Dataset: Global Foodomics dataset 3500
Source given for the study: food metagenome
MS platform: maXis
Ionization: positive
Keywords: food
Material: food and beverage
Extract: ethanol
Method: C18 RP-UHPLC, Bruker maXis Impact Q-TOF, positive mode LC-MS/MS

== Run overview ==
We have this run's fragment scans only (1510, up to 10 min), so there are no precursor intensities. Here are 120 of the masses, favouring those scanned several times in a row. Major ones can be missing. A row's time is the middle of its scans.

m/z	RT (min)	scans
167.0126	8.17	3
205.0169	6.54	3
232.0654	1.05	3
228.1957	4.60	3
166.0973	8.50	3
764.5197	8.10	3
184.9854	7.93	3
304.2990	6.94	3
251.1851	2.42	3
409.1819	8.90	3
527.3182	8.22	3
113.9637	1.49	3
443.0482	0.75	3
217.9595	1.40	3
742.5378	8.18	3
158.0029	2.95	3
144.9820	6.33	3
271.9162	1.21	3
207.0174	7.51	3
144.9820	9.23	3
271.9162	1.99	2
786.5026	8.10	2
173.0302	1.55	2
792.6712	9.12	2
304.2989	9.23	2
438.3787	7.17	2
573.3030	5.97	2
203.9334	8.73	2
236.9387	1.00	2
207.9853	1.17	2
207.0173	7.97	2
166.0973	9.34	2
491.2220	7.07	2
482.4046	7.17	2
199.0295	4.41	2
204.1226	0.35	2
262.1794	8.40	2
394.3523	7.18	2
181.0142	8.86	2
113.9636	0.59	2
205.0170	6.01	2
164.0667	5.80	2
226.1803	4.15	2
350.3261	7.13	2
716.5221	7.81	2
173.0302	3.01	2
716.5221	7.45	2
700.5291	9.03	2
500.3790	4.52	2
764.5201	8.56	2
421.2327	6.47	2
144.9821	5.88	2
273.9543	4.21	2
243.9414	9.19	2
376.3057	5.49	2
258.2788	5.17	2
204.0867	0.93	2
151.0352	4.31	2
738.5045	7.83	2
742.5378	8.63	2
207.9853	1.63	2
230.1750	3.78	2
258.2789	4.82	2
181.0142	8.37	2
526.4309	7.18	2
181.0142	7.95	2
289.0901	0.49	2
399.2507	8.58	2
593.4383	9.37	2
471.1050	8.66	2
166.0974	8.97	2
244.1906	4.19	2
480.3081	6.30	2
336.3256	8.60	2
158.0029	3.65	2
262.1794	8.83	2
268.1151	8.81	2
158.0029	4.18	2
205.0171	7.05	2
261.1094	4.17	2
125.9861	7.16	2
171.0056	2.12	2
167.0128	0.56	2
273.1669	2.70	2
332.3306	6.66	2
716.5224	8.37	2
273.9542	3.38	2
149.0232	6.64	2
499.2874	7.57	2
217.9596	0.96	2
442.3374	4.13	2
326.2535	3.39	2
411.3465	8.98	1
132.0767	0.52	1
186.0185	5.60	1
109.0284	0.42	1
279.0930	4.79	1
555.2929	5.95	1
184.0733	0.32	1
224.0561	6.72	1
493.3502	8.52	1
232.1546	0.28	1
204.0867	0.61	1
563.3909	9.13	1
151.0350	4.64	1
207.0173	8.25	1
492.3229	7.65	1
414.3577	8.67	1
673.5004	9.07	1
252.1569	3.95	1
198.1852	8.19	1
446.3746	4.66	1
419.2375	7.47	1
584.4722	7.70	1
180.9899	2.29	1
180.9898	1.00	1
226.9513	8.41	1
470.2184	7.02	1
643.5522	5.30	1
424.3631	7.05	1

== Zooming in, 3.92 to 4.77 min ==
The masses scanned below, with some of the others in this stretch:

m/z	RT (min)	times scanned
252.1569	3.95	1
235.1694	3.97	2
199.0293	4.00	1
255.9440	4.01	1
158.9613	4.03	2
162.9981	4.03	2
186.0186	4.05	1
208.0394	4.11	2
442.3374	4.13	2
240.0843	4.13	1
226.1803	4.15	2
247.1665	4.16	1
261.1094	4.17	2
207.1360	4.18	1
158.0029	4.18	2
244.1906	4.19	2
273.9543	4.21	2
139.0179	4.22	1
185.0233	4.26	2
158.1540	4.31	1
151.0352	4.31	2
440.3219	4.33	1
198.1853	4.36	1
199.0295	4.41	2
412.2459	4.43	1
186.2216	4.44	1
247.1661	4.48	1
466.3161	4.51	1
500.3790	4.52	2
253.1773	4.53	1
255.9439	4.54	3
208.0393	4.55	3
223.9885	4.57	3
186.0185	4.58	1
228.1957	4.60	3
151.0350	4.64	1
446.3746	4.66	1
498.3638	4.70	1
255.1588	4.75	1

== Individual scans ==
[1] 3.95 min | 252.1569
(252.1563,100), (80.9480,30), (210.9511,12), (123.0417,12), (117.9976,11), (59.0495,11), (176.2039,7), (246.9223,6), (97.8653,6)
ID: Composition C12H23NNaO3+; not identified further. This ion alone may not settle the call.

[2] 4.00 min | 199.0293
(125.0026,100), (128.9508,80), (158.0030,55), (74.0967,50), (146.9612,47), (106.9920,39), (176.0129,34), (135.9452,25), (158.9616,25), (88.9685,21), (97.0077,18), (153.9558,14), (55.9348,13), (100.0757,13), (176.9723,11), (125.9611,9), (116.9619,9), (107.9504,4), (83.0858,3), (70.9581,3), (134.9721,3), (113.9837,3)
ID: Formula: undetermined. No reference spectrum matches.

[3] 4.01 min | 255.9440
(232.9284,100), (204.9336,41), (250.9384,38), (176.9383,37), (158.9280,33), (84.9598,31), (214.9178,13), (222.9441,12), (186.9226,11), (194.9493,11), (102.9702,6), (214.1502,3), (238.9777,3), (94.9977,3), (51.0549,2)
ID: Likely inorganic or metal-containing ion.

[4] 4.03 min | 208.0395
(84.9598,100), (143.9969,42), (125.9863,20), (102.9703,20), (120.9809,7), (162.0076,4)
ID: Likely calcium adduct ion: CaC7H10N3O2+.

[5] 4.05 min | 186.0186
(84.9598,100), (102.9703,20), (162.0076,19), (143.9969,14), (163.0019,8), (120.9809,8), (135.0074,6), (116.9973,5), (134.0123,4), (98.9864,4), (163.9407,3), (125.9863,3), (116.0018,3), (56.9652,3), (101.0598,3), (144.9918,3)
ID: Likely calcium adduct ion: CaC4H8N3O3+.

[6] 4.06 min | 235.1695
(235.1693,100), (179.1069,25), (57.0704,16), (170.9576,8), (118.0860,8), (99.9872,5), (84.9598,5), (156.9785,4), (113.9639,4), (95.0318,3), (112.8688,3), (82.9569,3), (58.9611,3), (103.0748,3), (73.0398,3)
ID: [M+H]+ of C15H22O2, probably 3,5-Ditert-butyl-4-hydroxybenzaldehyde, CC(C)(C)c1cc(C=O)cc(C(C)(C)C)c1O.

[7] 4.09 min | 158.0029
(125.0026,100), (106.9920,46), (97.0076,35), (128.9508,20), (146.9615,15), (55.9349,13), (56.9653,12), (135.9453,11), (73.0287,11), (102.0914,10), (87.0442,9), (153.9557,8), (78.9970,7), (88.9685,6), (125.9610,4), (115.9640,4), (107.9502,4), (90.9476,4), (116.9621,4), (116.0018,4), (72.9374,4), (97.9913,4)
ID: Formula: undetermined. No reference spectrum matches.

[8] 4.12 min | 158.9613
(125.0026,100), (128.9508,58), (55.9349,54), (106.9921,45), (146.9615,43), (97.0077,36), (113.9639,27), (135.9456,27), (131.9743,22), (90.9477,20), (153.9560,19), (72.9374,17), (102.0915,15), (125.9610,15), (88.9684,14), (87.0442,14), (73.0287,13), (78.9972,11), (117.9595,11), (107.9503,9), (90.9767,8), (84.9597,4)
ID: Likely salt cluster ion.

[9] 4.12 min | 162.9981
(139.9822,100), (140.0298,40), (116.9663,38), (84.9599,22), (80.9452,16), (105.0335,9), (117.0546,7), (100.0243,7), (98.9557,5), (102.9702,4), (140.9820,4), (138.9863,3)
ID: Likely inorganic or metal-containing ion. This scan alone may not settle the call.

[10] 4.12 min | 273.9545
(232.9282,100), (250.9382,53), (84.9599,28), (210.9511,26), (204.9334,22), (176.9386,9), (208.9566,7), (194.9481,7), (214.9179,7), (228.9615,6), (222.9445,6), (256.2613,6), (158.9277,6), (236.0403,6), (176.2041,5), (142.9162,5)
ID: Likely inorganic or metal-containing ion.

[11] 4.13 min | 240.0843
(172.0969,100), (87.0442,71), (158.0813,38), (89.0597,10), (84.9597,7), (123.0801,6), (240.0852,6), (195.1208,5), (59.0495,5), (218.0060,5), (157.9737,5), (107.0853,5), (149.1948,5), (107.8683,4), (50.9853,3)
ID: Fragments with one fitting formula: 172.0969 C8H14NO3+, 158.0813 C7H12NO3+, 89.0597 C4H9O2+, 87.0442 C4H7O2+, 59.0495 C3H7O+. Ranked ion formulas (unconfirmed): C9H15NNaO5+, score 0.18. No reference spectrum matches.

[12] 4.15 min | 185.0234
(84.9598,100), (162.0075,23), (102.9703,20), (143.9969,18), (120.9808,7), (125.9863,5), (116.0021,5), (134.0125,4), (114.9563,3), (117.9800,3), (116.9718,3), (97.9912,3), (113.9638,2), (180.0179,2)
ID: Likely calcium adduct ion: CaC5H9N2O3+.

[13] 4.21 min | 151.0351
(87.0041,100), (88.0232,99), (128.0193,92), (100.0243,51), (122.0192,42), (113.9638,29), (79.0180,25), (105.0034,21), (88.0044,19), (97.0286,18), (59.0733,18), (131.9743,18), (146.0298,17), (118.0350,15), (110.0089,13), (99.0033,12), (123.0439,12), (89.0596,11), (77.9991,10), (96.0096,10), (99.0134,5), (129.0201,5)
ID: Likely magnesium adduct ion: MgC5H7N2O2+.

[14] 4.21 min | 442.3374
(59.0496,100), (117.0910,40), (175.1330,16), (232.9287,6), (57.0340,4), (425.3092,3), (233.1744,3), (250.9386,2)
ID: [M+NH4]+ of C21H44O8, probably PPG (7), CC(O)COC(C)COC(C)COC(C)COC(C)COC(C)COC(C)CO. Likely class: Organooxygen compounds.
Fragment ions:
175.1330 C9H19O3+
117.0910 C6H13O2+
59.0496 C3H7O+
Candidates for C21H44O8 [M+NH4]+, with the chance of each:
PPG (7), CC(O)COC(C)COC(C)COC(C)COC(C)COC(C)COC(C)CO, p=86%
CC(O)COCC(C)OCC(C)OCC(C)OCC(C)OCC(C)OCC(C)O, p=3%
not listed, p=11%

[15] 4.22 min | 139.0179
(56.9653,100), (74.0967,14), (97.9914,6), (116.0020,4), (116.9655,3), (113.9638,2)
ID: Likely inorganic or metal-containing ion.

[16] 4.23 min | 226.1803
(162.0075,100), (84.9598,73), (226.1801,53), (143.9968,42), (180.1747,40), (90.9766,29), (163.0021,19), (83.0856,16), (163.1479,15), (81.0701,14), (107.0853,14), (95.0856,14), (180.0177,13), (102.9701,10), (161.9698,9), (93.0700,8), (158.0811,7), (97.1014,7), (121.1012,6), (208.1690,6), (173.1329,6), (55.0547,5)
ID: Best ion formula, uncertain: C13H24NO2+. Much of the strong signal is not assigned to this ion.

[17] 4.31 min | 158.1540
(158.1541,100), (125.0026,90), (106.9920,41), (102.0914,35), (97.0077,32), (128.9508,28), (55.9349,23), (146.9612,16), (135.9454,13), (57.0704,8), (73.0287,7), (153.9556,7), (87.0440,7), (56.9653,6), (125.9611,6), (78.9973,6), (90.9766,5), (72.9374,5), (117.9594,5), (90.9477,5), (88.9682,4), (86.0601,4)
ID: Best ion formula, uncertain: C9H20NO+. Much of the strong signal is not assigned to this ion.

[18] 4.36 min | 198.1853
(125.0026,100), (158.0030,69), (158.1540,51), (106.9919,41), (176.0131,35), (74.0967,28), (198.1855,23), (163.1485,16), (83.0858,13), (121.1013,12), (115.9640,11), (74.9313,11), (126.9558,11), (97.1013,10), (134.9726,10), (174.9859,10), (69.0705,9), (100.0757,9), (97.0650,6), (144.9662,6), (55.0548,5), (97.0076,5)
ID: Best ion formula, uncertain: C12H24NO+. The call may need more than this one scan. Much of the strong signal is not assigned to this ion.

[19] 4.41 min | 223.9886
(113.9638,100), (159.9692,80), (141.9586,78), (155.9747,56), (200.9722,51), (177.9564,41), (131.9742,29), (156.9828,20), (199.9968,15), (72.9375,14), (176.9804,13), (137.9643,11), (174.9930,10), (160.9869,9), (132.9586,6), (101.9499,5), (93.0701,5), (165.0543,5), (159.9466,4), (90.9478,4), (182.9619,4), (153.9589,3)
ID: Likely inorganic or metal-containing ion.

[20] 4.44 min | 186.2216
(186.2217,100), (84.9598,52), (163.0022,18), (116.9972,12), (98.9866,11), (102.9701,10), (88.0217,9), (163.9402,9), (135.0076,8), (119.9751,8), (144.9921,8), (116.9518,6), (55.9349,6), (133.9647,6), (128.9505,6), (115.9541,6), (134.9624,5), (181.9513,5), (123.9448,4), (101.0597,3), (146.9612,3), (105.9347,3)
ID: Best ion formula, uncertain: C12H28N+. The call may need more than this one scan.

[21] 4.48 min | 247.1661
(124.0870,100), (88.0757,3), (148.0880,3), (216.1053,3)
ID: Composition C12H19N6+; not identified further. This scan alone may not settle the call.
Fragment ions:
124.0870 C6H10N3+

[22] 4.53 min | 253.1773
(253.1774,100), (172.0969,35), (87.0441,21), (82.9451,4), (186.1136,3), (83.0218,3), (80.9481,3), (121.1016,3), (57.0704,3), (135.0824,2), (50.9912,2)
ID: Fragments with one fitting formula: 87.0441 C4H7O2+, 57.0704 C4H9+. Formula: undetermined. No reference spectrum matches.

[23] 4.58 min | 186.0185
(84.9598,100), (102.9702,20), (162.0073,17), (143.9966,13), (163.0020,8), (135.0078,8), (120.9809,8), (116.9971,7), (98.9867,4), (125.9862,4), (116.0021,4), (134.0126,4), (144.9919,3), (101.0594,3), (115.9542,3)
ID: Likely calcium adduct ion: CaC4H8N3O3+.

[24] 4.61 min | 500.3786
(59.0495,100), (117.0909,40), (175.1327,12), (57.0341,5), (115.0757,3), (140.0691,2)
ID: [M+NH4]+ of C24H50O9, probably PPG (8), CC(O)COC(C)COC(C)COC(C)COC(C)COC(C)COC(C)COC(C)CO. Likely class: Organooxygen compounds.
Fragment ions:
175.1327 C9H19O3+
117.0909 C6H13O2+
59.0495 C3H7O+
57.0341 C3H5O+
Candidates for C24H50O9 [M+NH4]+, with the chance of each:
PPG (8), CC(O)COC(C)COC(C)COC(C)COC(C)COC(C)COC(C)COC(C)CO, p=72%
CC(O)COC(C)COC(C)COC(C)COCC(C)OCC(C)OCC(C)OCC(C)O, p=6%
not listed, p=22%

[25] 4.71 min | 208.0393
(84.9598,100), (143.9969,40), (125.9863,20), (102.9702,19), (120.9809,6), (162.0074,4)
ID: Likely calcium adduct ion: CaC7H10N3O2+.

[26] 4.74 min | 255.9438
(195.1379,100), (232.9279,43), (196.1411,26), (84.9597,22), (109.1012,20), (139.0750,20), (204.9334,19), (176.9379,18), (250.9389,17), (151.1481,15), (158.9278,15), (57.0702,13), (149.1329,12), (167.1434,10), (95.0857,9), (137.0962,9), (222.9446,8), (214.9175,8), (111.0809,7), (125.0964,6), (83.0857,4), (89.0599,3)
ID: Likely inorganic or metal-containing ion.

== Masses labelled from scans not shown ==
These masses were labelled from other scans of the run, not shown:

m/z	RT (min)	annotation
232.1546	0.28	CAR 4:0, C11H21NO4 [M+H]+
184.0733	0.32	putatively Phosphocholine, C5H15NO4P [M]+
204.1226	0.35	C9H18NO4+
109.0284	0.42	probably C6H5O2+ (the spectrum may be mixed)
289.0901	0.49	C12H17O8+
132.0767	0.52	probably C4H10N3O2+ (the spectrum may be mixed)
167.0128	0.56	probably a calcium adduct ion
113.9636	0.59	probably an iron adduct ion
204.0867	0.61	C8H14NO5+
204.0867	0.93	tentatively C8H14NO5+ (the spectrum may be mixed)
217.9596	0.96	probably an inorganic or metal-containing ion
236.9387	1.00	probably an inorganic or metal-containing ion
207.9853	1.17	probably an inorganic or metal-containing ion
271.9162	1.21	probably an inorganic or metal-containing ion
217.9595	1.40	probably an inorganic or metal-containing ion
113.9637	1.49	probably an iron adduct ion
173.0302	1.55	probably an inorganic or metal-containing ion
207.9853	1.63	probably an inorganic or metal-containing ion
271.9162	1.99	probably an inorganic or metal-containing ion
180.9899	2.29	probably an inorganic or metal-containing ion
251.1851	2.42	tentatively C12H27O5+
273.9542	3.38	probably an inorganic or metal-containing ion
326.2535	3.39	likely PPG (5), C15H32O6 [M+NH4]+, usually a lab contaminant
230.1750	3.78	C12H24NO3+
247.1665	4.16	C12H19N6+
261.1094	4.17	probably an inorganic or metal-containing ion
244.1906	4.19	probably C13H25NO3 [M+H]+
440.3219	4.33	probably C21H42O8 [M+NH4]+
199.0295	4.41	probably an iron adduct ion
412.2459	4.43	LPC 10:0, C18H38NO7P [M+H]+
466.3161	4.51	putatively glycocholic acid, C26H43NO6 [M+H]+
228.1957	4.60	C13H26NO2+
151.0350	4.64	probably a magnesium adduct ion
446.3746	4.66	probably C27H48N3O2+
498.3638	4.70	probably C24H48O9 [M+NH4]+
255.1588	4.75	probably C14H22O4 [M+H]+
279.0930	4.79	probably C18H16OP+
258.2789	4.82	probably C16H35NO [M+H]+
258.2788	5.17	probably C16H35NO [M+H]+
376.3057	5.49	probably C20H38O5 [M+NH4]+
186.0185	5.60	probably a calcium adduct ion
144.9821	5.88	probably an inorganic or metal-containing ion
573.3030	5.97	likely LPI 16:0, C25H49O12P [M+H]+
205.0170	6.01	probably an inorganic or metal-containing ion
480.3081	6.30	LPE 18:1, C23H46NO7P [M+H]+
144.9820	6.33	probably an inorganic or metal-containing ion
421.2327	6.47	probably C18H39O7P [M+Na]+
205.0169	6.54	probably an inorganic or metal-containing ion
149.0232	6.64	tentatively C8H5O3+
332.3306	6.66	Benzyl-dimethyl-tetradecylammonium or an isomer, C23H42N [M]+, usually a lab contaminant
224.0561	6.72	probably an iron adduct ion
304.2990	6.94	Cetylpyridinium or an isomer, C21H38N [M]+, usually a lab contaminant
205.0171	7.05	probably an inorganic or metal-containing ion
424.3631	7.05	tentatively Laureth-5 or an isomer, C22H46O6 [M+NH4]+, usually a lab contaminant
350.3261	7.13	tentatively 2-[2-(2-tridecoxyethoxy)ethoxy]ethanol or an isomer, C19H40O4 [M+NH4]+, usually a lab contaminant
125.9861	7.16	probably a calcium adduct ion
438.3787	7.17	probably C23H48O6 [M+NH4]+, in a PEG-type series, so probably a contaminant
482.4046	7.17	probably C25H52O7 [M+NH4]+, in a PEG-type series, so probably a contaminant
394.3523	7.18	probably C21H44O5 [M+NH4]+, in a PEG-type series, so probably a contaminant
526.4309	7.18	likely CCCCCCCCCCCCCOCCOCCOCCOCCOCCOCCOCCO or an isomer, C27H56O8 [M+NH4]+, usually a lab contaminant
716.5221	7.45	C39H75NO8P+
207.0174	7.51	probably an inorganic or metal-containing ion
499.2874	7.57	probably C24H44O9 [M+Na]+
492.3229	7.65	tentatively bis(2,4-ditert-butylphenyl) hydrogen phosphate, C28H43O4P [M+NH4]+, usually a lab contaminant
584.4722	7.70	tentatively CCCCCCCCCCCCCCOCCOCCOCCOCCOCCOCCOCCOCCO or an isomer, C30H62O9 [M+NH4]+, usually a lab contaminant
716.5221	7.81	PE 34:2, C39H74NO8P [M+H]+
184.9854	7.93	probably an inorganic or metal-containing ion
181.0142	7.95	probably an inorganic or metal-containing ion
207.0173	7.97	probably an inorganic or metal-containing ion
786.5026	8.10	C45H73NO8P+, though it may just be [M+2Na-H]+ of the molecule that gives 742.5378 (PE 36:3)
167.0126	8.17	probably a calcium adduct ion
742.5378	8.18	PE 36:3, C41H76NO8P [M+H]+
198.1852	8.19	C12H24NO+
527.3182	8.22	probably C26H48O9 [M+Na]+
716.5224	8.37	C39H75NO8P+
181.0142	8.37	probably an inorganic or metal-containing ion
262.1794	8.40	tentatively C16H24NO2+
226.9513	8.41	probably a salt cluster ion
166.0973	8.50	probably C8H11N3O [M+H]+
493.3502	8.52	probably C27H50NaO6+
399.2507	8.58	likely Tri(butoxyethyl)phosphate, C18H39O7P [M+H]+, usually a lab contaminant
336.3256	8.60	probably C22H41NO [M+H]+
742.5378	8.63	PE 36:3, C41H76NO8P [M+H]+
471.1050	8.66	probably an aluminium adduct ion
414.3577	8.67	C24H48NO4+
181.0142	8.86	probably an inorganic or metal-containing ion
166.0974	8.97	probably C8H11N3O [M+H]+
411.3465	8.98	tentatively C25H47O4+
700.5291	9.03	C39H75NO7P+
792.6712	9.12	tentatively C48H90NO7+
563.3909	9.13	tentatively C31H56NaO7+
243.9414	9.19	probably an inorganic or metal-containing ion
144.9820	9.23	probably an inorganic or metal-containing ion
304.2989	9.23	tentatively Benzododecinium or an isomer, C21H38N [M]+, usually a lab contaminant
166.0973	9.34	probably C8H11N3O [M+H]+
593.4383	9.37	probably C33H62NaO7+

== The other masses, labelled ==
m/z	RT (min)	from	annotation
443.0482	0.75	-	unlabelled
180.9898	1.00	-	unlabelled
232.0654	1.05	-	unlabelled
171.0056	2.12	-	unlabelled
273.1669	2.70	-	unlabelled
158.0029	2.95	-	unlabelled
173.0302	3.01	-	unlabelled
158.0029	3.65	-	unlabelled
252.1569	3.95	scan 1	probably C12H23NNaO3+
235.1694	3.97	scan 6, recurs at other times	likely 3,5-Ditert-butyl-4-hydroxybenzaldehyde, C15H22O2 [M+H]+, usually a lab contaminant (perhaps background, or a peak's tail)
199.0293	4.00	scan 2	unlabelled
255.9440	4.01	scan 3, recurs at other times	probably an inorganic or metal-containing ion (perhaps background, or a peak's tail)
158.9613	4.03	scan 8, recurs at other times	probably a salt cluster ion (perhaps background, or a peak's tail)
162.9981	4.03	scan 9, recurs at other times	probably an inorganic or metal-containing ion (perhaps background, or a peak's tail)
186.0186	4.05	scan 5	probably a calcium adduct ion
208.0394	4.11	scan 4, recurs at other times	probably a calcium adduct ion (perhaps background, or a peak's tail)
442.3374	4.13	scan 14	likely PPG (7), C21H44O8 [M+NH4]+, usually a lab contaminant
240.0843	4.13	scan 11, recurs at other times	unlabelled (perhaps background, or a peak's tail)
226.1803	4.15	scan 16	tentatively C13H24NO2+ (the spectrum may be mixed)
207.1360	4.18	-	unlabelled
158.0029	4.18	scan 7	unlabelled
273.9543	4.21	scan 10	probably an inorganic or metal-containing ion
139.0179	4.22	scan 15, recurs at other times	probably an inorganic or metal-containing ion (perhaps background, or a peak's tail)
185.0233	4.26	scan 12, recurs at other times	probably a calcium adduct ion (perhaps background, or a peak's tail)
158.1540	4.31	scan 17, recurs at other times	tentatively C9H20NO+ (the spectrum may be mixed) (perhaps background, or a peak's tail)
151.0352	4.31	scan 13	probably a magnesium adduct ion
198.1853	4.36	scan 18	tentatively C12H24NO+ (the spectrum may be mixed)
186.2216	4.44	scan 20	tentatively C12H28N+
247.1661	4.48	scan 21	probably C12H19N6+
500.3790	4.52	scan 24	likely PPG (8), C24H50O9 [M+NH4]+, usually a lab contaminant
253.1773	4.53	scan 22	unlabelled
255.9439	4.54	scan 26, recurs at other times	probably an inorganic or metal-containing ion (perhaps background, or a peak's tail)
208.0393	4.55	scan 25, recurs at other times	probably a calcium adduct ion (perhaps background, or a peak's tail)
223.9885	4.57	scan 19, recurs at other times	probably an inorganic or metal-containing ion (perhaps background, or a peak's tail)
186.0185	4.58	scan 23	probably a calcium adduct ion
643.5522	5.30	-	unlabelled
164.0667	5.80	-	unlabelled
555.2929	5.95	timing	probably [M+H-H2O]+ of the molecule that gives 573.3030 (likely LPI 16:0)
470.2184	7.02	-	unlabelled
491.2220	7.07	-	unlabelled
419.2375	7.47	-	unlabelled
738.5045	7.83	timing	probably [M+Na]+ of the molecule that gives 716.5221 (PE 34:2)
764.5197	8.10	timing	probably [M+Na]+ of the molecule that gives 742.5378 (PE 36:3)
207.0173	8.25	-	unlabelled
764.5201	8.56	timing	probably [M+Na]+ of the molecule that gives 742.5378 (PE 36:3)
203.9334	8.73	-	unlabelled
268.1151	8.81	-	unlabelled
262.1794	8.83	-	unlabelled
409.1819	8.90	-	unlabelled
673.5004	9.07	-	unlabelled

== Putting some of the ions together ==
- At 5.97 min, 2 masses probably come from one molecule, likely LPI 16:0 (C25H49O12P): 573.3030 [M+H]+ and 555.2929 [M+H-H2O]+.
- At 7.81 min, 2 masses probably come from one molecule, PE 34:2 (C39H74NO8P): 716.5221 [M+H]+ and 738.5045 [M+Na]+.
- At 8.18 min, 2 masses probably come from one molecule, PE 36:3 (C41H76NO8P): 742.5378 [M+H]+ and 764.5197 [M+Na]+.
- At 8.63 min, 2 masses probably come from one molecule, PE 36:3 (C41H76NO8P): 742.5378 [M+H]+ and 764.5201 [M+Na]+.